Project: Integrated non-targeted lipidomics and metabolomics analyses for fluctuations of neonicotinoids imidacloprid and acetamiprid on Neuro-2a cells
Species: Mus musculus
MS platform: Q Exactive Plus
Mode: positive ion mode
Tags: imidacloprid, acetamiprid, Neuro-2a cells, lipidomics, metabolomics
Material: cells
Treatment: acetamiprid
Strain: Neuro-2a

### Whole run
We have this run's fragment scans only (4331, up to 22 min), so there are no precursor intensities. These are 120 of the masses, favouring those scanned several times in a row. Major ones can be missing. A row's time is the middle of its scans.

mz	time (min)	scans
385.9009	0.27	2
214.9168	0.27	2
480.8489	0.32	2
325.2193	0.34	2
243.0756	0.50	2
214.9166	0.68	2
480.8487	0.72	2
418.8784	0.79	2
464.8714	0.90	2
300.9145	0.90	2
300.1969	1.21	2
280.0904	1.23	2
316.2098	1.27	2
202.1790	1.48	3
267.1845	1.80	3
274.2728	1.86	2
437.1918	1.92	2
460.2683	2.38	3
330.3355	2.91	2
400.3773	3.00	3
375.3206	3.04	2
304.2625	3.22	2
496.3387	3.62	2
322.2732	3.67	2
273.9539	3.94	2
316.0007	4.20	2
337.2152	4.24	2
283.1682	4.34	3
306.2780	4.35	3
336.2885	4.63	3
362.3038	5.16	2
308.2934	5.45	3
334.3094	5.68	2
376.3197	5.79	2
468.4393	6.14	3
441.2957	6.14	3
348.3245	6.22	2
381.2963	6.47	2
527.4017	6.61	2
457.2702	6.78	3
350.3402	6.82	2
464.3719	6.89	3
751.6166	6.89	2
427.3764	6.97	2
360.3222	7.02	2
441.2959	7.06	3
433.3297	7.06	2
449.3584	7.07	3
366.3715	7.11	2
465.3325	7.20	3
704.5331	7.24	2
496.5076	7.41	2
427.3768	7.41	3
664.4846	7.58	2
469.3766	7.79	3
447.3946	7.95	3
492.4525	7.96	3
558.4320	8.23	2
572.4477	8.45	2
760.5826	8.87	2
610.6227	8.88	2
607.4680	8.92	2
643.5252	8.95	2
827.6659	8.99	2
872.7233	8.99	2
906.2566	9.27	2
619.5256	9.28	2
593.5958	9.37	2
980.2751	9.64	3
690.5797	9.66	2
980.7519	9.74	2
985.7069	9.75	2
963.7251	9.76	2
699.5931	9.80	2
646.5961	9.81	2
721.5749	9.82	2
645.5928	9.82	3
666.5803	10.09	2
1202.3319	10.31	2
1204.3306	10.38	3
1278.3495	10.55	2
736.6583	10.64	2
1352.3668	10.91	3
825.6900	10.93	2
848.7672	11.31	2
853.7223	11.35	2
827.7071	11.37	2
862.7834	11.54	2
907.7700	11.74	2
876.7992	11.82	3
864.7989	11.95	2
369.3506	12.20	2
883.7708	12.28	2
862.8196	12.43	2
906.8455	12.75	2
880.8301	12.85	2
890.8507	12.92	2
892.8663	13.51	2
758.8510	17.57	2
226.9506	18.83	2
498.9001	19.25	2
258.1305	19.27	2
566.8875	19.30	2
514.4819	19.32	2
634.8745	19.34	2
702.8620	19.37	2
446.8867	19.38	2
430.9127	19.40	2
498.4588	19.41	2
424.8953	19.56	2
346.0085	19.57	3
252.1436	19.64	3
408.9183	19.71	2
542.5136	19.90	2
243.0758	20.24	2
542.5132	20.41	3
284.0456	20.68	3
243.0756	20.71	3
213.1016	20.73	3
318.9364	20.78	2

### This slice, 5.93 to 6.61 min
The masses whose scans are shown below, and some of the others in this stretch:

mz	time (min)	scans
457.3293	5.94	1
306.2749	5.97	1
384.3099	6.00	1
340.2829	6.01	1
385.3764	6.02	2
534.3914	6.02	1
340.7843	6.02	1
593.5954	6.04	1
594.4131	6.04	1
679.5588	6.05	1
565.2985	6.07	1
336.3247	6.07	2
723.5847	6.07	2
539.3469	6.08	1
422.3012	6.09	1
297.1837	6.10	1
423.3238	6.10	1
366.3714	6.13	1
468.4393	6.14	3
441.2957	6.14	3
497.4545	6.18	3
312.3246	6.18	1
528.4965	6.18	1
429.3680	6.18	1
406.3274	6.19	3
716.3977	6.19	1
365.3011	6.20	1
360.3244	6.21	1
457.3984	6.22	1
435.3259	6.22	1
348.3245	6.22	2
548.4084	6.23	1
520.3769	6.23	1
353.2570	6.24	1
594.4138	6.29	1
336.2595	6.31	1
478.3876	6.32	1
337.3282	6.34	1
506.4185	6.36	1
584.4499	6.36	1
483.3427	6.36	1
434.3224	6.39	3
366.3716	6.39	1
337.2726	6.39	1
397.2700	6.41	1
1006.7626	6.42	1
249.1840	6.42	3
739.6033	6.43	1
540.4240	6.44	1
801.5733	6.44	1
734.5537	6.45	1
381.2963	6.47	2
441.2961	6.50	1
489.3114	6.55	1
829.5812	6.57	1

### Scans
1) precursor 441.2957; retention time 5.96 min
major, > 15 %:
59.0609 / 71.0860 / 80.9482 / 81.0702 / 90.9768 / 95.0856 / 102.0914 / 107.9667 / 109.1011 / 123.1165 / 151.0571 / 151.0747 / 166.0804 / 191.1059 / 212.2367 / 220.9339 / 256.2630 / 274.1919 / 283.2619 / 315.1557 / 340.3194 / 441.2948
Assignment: Tentatively Diisononyl phthalate, CC(C)CCCCCCOC(=O)c1ccccc1C(=O)OCCCCCCC(C)C or a related isomer (C26H42O4, [M+Na]+). Confidence 0.52.
Peaks: 71.0860 C5H11+ | 81.0702 C6H9+ | 95.0856 C7H11+ | 109.1011 C8H13+ | 151.0747 C9H11O2+ | 191.1059 C12H15O2+ | 274.1919 C18H26O2+• | 283.2619 C18H35O2+ | 315.1557 C17H24NaO4+ | 441.2948 C26H42NaO4+ precursor

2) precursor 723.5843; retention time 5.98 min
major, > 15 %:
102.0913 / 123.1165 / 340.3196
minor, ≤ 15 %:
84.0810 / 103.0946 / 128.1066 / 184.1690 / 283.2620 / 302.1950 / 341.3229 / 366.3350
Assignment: Tentative composition C42H79N2O7+. Confidence 0.76.
Peaks: 84.0810 C5H10N+ | 102.0913 C5H12NO+ | 128.1066 C7H14NO+ | 283.2620 C18H35O2+ | 302.1950 C15H28NO5+ | 340.3196 C21H42NO2+

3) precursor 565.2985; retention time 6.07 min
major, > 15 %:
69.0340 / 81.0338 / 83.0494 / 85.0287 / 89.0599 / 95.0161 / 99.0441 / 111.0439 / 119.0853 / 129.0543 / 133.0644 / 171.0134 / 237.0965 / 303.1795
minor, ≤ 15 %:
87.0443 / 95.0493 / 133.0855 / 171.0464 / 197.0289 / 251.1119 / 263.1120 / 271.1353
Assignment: Composition C30H45O10+; not identified further. Confidence 0.98.
Peaks: 69.0340 C4H5O+ | 81.0338 C5H5O+ | 83.0494 C5H7O+ | 85.0287 C4H5O2+ | 87.0443 C4H7O2+ | 89.0599 C4H9O2+ | 95.0493 C6H7O+ | 99.0441 C5H7O2+ | 111.0439 C6H7O2+ | 119.0853 C9H11+ | 129.0543 C6H9O3+ | 133.0644 C9H9O+ | 133.0855 C6H13O3+ | 197.0289 C5H9O8+ | 237.0965 C9H17O7+ | 251.1119 C10H19O7+ | 263.1120 C11H19O7+ | 303.1795 C15H27O6+

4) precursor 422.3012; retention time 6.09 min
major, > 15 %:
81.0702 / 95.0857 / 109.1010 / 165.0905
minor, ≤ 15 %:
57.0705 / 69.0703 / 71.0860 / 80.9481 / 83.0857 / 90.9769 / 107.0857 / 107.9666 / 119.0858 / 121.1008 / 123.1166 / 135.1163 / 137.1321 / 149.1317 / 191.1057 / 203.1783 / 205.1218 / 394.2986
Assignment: Composition C23H45KNO3+; not identified further. Another ion of the same compound would help confirm this. Confidence 0.94.
Peaks: 57.0705 C4H9+ | 69.0703 C5H9+ | 71.0860 C5H11+ | 81.0702 C6H9+ | 83.0857 C6H11+ | 95.0857 C7H11+ | 107.0857 C8H11+ | 109.1010 C8H13+ | 119.0858 C9H11+ | 135.1163 C10H15+ | 137.1321 C10H17+ | 149.1317 C11H17+ | 165.0905 C10H13O2+ | 203.1783 C15H23+

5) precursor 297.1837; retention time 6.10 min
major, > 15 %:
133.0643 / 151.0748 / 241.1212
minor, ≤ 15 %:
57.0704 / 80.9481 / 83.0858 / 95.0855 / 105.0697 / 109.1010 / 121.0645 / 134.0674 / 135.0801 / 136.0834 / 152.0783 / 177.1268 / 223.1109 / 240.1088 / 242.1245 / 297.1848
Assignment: Composition C20H25O2+; not identified further. Confidence 0.98.
Peaks: 57.0704 C4H9+ | 105.0697 C8H9+ | 121.0645 C8H9O+ | 133.0643 C9H9O+ | 135.0801 C9H11O+ | 151.0748 C9H11O2+ | 223.1109 C16H15O+ loss of C4H10O | 241.1212 C16H17O2+ loss of C4H8 | 297.1848 C20H25O2+ precursor

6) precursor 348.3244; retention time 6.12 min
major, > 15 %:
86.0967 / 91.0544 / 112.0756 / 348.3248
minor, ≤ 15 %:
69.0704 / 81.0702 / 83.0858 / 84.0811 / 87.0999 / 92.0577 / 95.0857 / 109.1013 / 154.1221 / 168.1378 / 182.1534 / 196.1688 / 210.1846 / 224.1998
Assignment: Composition C23H42NO+; not identified further. Confidence 0.93.
Peaks: 69.0704 C5H9+ | 84.0811 C5H10N+ | 86.0967 C5H12N+ | 91.0544 C7H7+ | 95.0857 C7H11+ | 112.0756 C6H10NO+ | 154.1221 C9H16NO+ | 168.1378 C10H18NO+ | 182.1534 C11H20NO+ | 196.1688 C12H22NO+ | 348.3248 C23H42NO+ precursor

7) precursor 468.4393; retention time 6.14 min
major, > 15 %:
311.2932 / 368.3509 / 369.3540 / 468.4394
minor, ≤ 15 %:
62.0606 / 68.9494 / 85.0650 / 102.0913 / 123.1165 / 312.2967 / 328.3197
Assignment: Likely CCCCCCCCCCCCCCCCCC(=O)OCCN1C(C)(C)CC(O)CC1(C)C or a close isomer (C29H57NO3, [M+H]+). Confidence 0.70.
Peaks: 62.0606 C2H8NO+ | 85.0650 C5H9O+ | 102.0913 C5H12NO+ | 311.2932 C20H39O2+ | 328.3197 C20H42NO2+ | 368.3509 C23H46NO2+ | 468.4394 C29H58NO3+ precursor

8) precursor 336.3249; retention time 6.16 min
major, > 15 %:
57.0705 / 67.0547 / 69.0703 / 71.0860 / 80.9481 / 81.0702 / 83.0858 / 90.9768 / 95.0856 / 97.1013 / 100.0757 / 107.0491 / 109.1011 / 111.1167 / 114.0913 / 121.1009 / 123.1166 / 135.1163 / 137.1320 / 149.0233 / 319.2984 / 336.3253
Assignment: Tentative composition C22H42NO+. Confidence 0.72.
Peaks: 57.0705 C4H9+ | 67.0547 C5H7+ | 69.0703 C5H9+ | 71.0860 C5H11+ | 81.0702 C6H9+ | 83.0858 C6H11+ | 95.0856 C7H11+ | 97.1013 C7H13+ | 100.0757 C5H10NO+ | 107.0491 C7H7O+ | 109.1011 C8H13+ | 111.1167 C8H15+ | 114.0913 C6H12NO+ | 135.1163 C10H15+ | 137.1320 C10H17+ | 319.2984 C22H39O+ loss of NH3 | 336.3253 C22H42NO+ precursor

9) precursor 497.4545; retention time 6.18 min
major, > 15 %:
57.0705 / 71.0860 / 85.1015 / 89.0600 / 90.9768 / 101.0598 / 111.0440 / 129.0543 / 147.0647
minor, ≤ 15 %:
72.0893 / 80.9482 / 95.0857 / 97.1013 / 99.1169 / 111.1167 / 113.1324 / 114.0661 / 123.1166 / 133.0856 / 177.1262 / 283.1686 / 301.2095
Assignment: Low-mass fragments fit 133.0856 C6H13O3+, 129.0543 C6H9O3+, 114.0661 C4H8N3O+, 113.1324 C8H17+, 111.1167 C8H15+, 111.0440 C6H7O2+, 101.0598 C5H9O2+, 99.1169 C7H15+, 89.0600 C4H9O2+, 85.1015 C6H13+, 71.0860 C5H11+, 57.0705 C4H9+.

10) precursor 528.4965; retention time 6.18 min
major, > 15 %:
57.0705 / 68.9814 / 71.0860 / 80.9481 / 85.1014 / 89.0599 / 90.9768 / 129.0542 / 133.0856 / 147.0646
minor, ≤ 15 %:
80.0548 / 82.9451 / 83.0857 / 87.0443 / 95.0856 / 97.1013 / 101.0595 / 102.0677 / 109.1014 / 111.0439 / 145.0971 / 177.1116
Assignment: Tentative composition C32H66NO4+. Another ion of the same compound would help confirm this. Confidence 0.61.
Peaks: 57.0705 C4H9+ | 71.0860 C5H11+ | 83.0857 C6H11+ | 85.1014 C6H13+ | 87.0443 C4H7O2+ | 95.0856 C7H11+ | 97.1013 C7H13+ | 101.0595 C5H9O2+ | 109.1014 C8H13+ | 111.0439 C6H7O2+ | 129.0542 C6H9O3+ | 147.0646 C6H11O4+

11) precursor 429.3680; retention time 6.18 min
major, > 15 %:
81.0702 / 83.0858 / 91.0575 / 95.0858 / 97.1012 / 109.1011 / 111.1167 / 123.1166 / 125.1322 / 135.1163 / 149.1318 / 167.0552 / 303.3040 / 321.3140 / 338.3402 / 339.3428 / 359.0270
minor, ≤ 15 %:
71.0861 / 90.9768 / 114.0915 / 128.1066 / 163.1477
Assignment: Tentative formulas, best first: C24H49N2O4+ 0.29. Low-mass fragments fit 163.1477 C12H19+, 149.1318 C11H17+, 135.1163 C10H15+, 128.1066 C7H14NO+, 125.1322 C9H17+, 114.0915 C6H12NO+, 111.1167 C8H15+, 109.1011 C8H13+, 97.1012 C7H13+, 95.0858 C7H11+, 83.0858 C6H11+, 81.0702 C6H9+, 71.0861 C5H11+.

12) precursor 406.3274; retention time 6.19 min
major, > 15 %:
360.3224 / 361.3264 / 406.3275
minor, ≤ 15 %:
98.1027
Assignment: Tentative composition C23H45NNaO3+. A better scan would help confirm this. Confidence 0.82.
Peaks: 360.3224 C22H43NNaO+ loss of CH2O2 | 406.3275 C23H45NNaO3+ precursor

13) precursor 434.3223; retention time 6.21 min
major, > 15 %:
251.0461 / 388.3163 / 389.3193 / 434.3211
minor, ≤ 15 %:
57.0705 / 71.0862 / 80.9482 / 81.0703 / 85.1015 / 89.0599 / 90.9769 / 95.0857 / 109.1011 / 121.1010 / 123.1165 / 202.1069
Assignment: Low-mass fragments fit 109.1011 C8H13+, 95.0857 C7H11+, 89.0599 C4H9O2+, 85.1015 C6H13+.

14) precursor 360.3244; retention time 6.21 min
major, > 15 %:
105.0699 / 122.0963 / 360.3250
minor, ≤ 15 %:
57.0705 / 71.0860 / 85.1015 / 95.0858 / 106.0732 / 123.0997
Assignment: Composition C24H42NO+; not identified further. Confidence 1.00. Class: Fatty Acyls.
Peaks: 71.0860 C5H11+ | 85.1015 C6H13+ | 105.0699 C8H9+ | 122.0963 C8H12N+ | 360.3250 C24H42NO+ precursor

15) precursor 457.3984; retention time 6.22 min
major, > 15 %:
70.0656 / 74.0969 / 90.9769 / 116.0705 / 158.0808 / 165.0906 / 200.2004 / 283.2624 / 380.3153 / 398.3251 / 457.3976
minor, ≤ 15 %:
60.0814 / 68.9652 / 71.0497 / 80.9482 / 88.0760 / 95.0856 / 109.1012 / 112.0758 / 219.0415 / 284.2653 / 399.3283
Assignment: Tentative composition C26H53N2O4+. Another ion of the same compound would help confirm this. Confidence 0.67.
Peaks: 60.0814 C3H10N+ | 70.0656 C4H8N+ | 71.0497 C4H7O+ | 74.0969 C4H12N+ | 88.0760 C4H10NO+ | 95.0856 C7H11+ | 109.1012 C8H13+ | 112.0758 C6H10NO+ | 116.0705 C5H10NO2+ | 158.0808 C7H12NO3+ | 165.0906 C10H13O2+ | 200.2004 C12H26NO+ | 283.2624 C18H35O2+ | 380.3153 C23H42NO3+ | 398.3251 C23H44NO4+ loss of C3H9N | 457.3976 C26H53N2O4+ precursor

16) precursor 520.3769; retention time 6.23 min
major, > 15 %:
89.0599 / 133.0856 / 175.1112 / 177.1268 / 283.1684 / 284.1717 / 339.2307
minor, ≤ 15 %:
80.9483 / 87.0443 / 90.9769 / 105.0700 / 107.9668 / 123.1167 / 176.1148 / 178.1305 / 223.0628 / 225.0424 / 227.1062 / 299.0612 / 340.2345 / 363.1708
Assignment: Ion C34H50NO3+, likely [M+NH4]+ of C34H46O3; structure open. Confidence 0.96. Class: Benzene and substituted derivatives.
Peaks: 175.1112 C12H15O+ | 177.1268 C12H17O+ | 227.1062 C15H15O2+ | 283.1684 C19H23O2+ | 339.2307 C23H31O2+

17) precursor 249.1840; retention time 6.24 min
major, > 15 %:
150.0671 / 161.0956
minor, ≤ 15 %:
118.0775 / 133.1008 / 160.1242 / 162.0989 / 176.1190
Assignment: Ion C16H25O2+, likely [M+H]+ of C16H24O2; structure open. Confidence 0.86.
Peaks: 133.1008 C10H13+ | 150.0671 C9H10O2+• | 160.1242 C12H16+• | 161.0956 C11H13O+ loss of C5H12O

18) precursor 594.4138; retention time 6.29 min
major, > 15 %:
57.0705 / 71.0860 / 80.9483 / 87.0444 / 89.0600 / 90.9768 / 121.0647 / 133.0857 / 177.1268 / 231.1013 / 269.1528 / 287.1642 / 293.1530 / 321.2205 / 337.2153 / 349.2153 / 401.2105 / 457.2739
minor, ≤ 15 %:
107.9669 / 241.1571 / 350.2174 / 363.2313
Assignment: Low-mass fragments fit 133.0857 C6H13O3+, 121.0647 C8H9O+, 89.0600 C4H9O2+, 87.0444 C4H7O2+, 71.0860 C5H11+.

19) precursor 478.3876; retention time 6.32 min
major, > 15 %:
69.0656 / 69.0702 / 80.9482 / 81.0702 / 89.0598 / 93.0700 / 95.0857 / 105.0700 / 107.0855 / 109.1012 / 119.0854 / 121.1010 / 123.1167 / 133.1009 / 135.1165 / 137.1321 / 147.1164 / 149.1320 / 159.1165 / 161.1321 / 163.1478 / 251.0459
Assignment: Composition C29H52NO4+; not identified further. Confidence 0.99.
Peaks: 69.0702 C5H9+ | 81.0702 C6H9+ | 93.0700 C7H9+ | 95.0857 C7H11+ | 105.0700 C8H9+ | 107.0855 C8H11+ | 109.1012 C8H13+ | 119.0854 C9H11+ | 133.1009 C10H13+ | 135.1165 C10H15+ | 137.1321 C10H17+ | 147.1164 C11H15+ | 149.1320 C11H17+ | 159.1165 C12H15+ | 161.1321 C12H17+ | 163.1478 C12H19+

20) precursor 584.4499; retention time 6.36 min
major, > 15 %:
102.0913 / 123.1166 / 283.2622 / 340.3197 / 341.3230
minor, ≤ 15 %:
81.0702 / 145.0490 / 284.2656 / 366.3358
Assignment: Ion C33H62NO7+, likely [M+H]+ of C33H61NO7; structure open. Confidence 0.93. Class: Fatty Acyls.
Chance of each structure for C33H61NO7 [M+H]+: CCCCCCCCCCCCCCCC(=O)OCCN1C(C)(C)CC(OC(=O)CCC(=O)OCCO)CC1(C)C (in silico), p=19% | not listed, p=81%
Peaks: 81.0702 C6H9+ | 102.0913 C5H12NO+ | 145.0490 C6H9O4+ | 283.2622 C18H35O2+ | 340.3197 C21H42NO2+ | 366.3358 C23H44NO2+

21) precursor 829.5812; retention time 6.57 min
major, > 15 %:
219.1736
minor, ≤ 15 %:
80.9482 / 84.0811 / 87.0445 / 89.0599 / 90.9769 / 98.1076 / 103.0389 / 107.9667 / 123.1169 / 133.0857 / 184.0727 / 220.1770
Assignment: Low-mass fragments fit 133.0857 C6H13O3+, 89.0599 C4H9O2+, 84.0811 C5H10N+.

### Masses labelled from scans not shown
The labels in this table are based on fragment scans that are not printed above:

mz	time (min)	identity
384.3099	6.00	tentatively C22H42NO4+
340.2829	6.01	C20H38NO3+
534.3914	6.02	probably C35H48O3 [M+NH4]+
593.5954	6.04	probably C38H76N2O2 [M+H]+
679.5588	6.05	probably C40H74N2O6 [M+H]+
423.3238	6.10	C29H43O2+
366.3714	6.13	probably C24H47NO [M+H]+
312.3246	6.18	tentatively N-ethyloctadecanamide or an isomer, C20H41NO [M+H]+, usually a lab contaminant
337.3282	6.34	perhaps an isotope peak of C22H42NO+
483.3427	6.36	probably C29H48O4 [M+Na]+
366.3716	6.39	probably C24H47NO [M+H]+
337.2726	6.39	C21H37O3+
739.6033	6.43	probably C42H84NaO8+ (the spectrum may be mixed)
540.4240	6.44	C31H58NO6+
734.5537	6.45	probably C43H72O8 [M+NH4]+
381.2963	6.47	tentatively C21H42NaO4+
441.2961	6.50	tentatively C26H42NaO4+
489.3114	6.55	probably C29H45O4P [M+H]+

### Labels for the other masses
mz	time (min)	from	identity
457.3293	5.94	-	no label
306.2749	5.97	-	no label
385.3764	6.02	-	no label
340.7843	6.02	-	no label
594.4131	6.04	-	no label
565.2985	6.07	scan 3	C30H45O10+
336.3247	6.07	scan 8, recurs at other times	tentatively C22H42NO+ (perhaps background, or a peak's tail)
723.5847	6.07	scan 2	tentatively C42H79N2O7+
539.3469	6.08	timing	probably [M+Na]+ of the molecule that gives 534.3914 (C35H48O3)
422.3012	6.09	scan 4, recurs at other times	probably C23H45KNO3+ (perhaps background, or a peak's tail)
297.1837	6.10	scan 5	C20H25O2+
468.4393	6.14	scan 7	likely CCCCCCCCCCCCCCCCCC(=O)OCCN1C(C)(C)CC(O)CC1(C)C or an isomer, C29H57NO3 [M+H]+, usually a lab contaminant
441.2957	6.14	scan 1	tentatively Diisononyl phthalate or an isomer, C26H42O4 [M+Na]+, usually a lab contaminant
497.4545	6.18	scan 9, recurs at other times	no label (perhaps background, or a peak's tail)
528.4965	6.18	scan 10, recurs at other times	tentatively C32H66NO4+ (perhaps background, or a peak's tail)
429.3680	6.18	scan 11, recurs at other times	no label (perhaps background, or a peak's tail)
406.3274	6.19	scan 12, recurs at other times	tentatively C23H45NNaO3+ (perhaps background, or a peak's tail)
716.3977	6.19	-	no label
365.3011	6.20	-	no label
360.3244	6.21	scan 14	C24H42NO+
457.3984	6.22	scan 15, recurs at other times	tentatively C26H53N2O4+ (perhaps background, or a peak's tail)
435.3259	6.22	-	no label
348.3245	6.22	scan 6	C23H42NO+
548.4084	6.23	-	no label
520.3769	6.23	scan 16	probably C34H46O3 [M+NH4]+
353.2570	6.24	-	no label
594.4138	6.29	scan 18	no label
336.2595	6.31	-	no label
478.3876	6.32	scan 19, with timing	probably [M+NH4]+ of the molecule that gives 483.3427 (C29H48O4)
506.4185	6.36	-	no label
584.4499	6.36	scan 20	probably C33H61NO7 [M+H]+
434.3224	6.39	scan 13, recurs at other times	no label (perhaps background, or a peak's tail)
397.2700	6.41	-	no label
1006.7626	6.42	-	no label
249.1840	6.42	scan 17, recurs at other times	probably C16H24O2 [M+H]+ (perhaps background, or a peak's tail)
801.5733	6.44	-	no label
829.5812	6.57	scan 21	no label

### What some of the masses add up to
- At 6.02 min, 2 masses probably come from one molecule, C35H48O3: 534.3914 [M+NH4]+ and 539.3469 [M+Na]+.
- At 6.36 min, 2 masses probably come from one molecule, C29H48O4: 483.3427 [M+Na]+ and 478.3876 [M+NH4]+.